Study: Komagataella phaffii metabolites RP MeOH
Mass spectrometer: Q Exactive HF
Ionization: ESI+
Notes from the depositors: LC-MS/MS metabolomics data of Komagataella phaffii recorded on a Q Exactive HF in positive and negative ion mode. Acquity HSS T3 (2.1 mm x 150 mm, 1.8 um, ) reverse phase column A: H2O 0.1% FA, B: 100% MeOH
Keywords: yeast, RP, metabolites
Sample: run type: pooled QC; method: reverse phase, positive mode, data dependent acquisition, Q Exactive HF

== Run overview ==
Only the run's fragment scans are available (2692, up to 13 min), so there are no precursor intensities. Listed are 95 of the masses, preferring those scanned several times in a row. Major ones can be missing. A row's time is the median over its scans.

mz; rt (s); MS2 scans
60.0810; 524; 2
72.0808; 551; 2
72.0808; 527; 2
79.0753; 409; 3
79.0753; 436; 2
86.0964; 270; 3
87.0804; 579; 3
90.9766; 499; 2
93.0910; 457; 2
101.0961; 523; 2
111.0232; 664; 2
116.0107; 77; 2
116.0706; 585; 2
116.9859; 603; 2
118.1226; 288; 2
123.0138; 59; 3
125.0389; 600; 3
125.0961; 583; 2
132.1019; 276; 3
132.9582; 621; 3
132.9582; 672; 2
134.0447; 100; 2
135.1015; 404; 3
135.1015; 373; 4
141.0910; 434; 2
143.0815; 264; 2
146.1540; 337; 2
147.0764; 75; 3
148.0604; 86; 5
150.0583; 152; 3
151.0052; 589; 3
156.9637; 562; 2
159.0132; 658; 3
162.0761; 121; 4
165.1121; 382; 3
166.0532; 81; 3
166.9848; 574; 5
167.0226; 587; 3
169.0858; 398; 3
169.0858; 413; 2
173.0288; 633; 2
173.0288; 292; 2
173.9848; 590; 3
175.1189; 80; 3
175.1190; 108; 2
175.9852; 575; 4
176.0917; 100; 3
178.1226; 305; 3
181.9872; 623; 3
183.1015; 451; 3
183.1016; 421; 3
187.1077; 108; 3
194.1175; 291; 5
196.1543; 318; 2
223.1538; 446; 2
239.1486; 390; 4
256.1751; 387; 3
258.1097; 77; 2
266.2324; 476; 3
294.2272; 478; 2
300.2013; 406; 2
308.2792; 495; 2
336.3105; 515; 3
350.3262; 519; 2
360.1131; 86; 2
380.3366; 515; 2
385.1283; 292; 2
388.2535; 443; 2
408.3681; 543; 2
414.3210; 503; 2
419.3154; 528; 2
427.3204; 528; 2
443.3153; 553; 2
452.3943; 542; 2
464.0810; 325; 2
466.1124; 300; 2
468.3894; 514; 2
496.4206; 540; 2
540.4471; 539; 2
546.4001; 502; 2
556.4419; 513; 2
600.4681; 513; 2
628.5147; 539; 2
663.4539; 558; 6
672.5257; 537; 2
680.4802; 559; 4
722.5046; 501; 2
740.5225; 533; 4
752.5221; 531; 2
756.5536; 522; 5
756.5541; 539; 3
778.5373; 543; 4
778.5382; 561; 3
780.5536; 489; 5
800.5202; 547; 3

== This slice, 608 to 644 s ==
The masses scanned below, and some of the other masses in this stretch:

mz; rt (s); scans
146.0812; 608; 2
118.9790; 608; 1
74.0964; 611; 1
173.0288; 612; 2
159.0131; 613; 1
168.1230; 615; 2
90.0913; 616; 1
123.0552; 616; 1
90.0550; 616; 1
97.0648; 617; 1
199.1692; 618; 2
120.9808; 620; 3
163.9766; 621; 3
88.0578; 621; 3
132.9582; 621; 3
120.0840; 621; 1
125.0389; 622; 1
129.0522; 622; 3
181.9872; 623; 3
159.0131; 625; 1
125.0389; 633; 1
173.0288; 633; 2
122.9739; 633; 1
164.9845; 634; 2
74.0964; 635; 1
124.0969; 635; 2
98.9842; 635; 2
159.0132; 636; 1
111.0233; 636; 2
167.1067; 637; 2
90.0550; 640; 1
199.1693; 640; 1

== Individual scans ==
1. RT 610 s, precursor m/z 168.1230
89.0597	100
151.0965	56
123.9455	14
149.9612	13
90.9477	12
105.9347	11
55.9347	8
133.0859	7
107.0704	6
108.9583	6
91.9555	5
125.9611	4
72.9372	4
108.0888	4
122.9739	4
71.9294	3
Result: [M+NH4]+ of C6H14O4; a weak lead is Triethylene glycol, OCCOCCOCCO or something close to it. Likely class: Organooxygen compounds.
Chance of each structure for C6H14O4 [M+NH4]+:
- 0.48 Triethylene glycol, OCCOCCOCCO
- 0.52 none of these
Fragment ions:
- 89.0597 C4H9O2+
- 107.0704 C4H11O3+ (loss of C2H7NO)
- 133.0859 C6H13O3+ (loss of H2O + NH3)
- 151.0965 C6H15O4+ (loss of NH3)

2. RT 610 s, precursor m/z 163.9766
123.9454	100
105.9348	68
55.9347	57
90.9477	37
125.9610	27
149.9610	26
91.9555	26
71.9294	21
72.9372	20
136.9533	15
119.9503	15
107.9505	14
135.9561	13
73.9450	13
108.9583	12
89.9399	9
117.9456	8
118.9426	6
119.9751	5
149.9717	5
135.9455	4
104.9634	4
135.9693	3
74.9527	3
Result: Reads as inorganic or metal-containing ion.

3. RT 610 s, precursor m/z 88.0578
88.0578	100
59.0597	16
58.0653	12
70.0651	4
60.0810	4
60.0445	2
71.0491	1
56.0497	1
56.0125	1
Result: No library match. No formula scored well.

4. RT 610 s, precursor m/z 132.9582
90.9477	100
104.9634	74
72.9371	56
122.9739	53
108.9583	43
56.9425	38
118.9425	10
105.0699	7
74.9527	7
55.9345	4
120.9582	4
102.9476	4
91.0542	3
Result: Reads as inorganic or metal-containing ion.

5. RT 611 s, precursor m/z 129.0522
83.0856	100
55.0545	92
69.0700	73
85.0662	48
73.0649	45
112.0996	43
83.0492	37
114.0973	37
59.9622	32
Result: Tentative composition C4H10NaO3+. This ion alone may not settle the call.

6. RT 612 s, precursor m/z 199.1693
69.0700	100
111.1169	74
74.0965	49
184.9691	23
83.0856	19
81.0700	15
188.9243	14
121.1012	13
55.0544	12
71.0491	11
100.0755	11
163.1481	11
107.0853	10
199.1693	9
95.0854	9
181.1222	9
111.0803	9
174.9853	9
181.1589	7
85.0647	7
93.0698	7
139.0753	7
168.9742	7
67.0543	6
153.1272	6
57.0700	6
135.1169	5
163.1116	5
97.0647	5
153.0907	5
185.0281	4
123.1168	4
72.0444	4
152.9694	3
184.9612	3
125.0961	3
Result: Ion C12H23O2+, likely [M+H]+ of C12H22O2; structure open.
Fragment ions:
- 55.0544 C4H7+
- 57.0700 C4H9+
- 67.0543 C5H7+
- 69.0700 C5H9+
- 71.0491 C4H7O+
- 81.0700 C6H9+
- 83.0856 C6H11+
- 85.0647 C5H9O+
- 93.0698 C7H9+
- 95.0854 C7H11+
- 97.0647 C6H9O+
- 107.0853 C8H11+
- 111.0803 C7H11O+ (loss of C5H12O)
- 111.1169 C8H15+ (loss of C4H8O2)
- 121.1012 C9H13+
- 123.1168 C9H15+ (loss of C3H8O2)
- 135.1169 C10H15+
- 153.1272 C10H17O+ (loss of C2H6O)
- 163.1481 C12H19+ (loss of 2 H2O)
- 181.1589 C12H21O+ (loss of H2O)
- 199.1693 precursor

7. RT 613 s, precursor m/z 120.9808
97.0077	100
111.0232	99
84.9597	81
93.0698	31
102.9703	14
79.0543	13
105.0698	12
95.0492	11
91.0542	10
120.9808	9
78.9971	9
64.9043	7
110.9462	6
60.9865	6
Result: Probably not a sample metabolite as such: calcium adduct ion, CaC2H4NONa+. This scan alone may not settle the call.

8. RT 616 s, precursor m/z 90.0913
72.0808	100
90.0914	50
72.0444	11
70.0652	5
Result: [M+H]+ of C4H11NO; a weak lead is Dimethylethanolamine, CN(C)CCO or something close to it. Likely class: Organonitrogen compounds.
Chance of each structure for C4H11NO [M+H]+:
- 0.45 Dimethylethanolamine, CN(C)CCO
- 0.55 none of these
Fragment ions:
- 72.0808 C4H10N+ (loss of H2O)
- 90.0914 precursor

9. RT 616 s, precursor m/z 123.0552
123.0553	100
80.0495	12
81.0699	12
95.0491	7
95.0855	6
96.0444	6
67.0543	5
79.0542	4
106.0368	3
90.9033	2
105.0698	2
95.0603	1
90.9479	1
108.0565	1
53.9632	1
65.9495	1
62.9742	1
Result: Ion C6H7N2O+, likely [M+H]+ of C6H6N2O; structure open.

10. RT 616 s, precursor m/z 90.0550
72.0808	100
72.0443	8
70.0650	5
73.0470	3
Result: Composition C3H8NO2+; not identified further.

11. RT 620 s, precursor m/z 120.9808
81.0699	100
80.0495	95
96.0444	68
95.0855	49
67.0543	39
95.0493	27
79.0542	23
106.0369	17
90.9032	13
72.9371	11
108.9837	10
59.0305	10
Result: Probably not a sample metabolite as such: calcium adduct ion, CaC2H4NONa+. This scan alone may not settle the call.

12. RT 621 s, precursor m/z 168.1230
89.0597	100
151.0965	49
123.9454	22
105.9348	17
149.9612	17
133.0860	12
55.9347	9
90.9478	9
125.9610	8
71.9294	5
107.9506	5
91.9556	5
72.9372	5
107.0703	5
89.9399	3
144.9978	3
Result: [M+NH4]+ of C6H14O4; a weak lead is Triethylene glycol, OCCOCCOCCO or something close to it. Likely class: Organooxygen compounds.
Chance of each structure for C6H14O4 [M+NH4]+:
- 0.48 Triethylene glycol, OCCOCCOCCO
- 0.52 none of these
Fragment ions:
- 89.0597 C4H9O2+
- 107.0703 C4H11O3+ (loss of C2H7NO)
- 133.0860 C6H13O3+ (loss of H2O + NH3)
- 151.0965 C6H15O4+ (loss of NH3)

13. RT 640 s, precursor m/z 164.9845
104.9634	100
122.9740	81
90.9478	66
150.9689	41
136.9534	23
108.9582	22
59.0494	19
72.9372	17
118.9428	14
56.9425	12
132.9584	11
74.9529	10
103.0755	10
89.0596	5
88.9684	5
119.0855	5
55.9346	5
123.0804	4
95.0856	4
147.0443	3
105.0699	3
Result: Probably not a sample metabolite as such: iron adduct ion, FeC3H9O4+.

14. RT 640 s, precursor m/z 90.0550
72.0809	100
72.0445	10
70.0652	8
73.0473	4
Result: Composition C3H8NO2+; not identified further.

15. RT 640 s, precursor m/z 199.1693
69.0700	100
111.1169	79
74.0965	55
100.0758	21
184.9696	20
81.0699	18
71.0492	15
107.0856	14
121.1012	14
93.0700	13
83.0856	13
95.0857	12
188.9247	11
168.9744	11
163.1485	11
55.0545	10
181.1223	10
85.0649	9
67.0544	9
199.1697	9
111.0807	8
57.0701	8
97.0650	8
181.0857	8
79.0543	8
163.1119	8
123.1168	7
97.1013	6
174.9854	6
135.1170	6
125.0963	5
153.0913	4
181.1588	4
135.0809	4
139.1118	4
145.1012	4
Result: Ion C12H23O2+, likely [M+H]+ of C12H22O2; structure open.
Fragment ions:
- 55.0545 C4H7+
- 57.0701 C4H9+
- 67.0544 C5H7+
- 69.0700 C5H9+
- 71.0492 C4H7O+
- 79.0543 C6H7+
- 81.0699 C6H9+
- 83.0856 C6H11+
- 85.0649 C5H9O+
- 93.0700 C7H9+
- 95.0857 C7H11+
- 97.0650 C6H9O+
- 97.1013 C7H13+
- 107.0856 C8H11+
- 111.0807 C7H11O+ (loss of C5H12O)
- 111.1169 C8H15+ (loss of C4H8O2)
- 121.1012 C9H13+
- 123.1168 C9H15+ (loss of C3H8O2)
- 125.0963 C8H13O+ (loss of C4H10O)
- 135.1170 C10H15+
- 163.1485 C12H19+ (loss of 2 H2O)
- 181.1588 C12H21O+ (loss of H2O)
- 199.1697 precursor

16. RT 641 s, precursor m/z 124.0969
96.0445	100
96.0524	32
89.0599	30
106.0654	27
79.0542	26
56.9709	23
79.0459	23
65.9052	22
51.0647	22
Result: Tentative composition C4H14NO3+. This scan alone may not settle the call.

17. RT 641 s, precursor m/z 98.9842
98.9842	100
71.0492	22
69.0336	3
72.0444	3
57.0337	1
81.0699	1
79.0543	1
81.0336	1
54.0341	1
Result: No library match. No formula scored well.

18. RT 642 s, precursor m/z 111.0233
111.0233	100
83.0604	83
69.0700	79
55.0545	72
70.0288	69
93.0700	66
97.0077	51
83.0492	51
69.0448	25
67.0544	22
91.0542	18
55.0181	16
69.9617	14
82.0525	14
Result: Tentative composition C9H3+. May be an in-source fragment.

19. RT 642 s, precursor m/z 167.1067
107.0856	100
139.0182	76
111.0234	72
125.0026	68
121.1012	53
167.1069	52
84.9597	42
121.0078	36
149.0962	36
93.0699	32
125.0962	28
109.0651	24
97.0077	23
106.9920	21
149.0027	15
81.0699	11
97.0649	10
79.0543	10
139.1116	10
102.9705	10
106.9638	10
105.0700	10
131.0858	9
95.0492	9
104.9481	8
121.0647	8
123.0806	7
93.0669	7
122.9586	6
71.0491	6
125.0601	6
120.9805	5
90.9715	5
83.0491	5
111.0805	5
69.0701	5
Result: Composition C10H15O2+; not identified further.

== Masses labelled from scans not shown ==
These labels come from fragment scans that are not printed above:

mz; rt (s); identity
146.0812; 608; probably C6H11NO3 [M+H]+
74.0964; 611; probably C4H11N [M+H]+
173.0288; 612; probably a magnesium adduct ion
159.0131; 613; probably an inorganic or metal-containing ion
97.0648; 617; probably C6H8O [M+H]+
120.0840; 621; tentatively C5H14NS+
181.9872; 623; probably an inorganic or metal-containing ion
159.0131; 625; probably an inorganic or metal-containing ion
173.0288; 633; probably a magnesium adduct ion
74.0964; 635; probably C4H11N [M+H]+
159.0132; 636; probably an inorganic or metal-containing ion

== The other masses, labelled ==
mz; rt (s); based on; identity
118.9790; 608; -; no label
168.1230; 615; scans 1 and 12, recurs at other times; tentatively Triethylene glycol or an isomer, C6H14O4 [M+NH4]+, usually a lab contaminant (perhaps background, or a peak's tail)
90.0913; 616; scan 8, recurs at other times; tentatively Dimethylethanolamine or an isomer, C4H11NO [M+H]+ (perhaps background, or a peak's tail)
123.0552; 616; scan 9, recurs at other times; probably C6H6N2O [M+H]+ (perhaps background, or a peak's tail)
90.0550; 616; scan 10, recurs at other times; probably C3H8NO2+ (perhaps background, or a peak's tail)
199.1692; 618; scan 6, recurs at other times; probably C12H22O2 [M+H]+ (perhaps background, or a peak's tail)
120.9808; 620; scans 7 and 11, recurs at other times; probably a calcium adduct ion (perhaps background, or a peak's tail)
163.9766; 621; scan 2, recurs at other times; probably an inorganic or metal-containing ion (perhaps background, or a peak's tail)
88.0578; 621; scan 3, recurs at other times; no label (perhaps background, or a peak's tail)
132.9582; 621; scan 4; probably an inorganic or metal-containing ion
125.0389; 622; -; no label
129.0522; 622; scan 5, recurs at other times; tentatively C4H10NaO3+ (perhaps background, or a peak's tail)
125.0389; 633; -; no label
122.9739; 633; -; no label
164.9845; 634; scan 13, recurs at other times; probably an iron adduct ion (perhaps background, or a peak's tail)
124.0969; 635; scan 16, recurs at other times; tentatively C4H14NO3+ (perhaps background, or a peak's tail)
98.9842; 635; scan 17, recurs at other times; no label (perhaps background, or a peak's tail)
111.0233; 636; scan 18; tentatively C9H3+
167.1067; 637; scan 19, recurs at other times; probably C10H15O2+ (perhaps background, or a peak's tail)
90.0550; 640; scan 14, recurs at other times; probably C3H8NO2+ (perhaps background, or a peak's tail)
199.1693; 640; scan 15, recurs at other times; probably C12H22O2 [M+H]+ (perhaps background, or a peak's tail)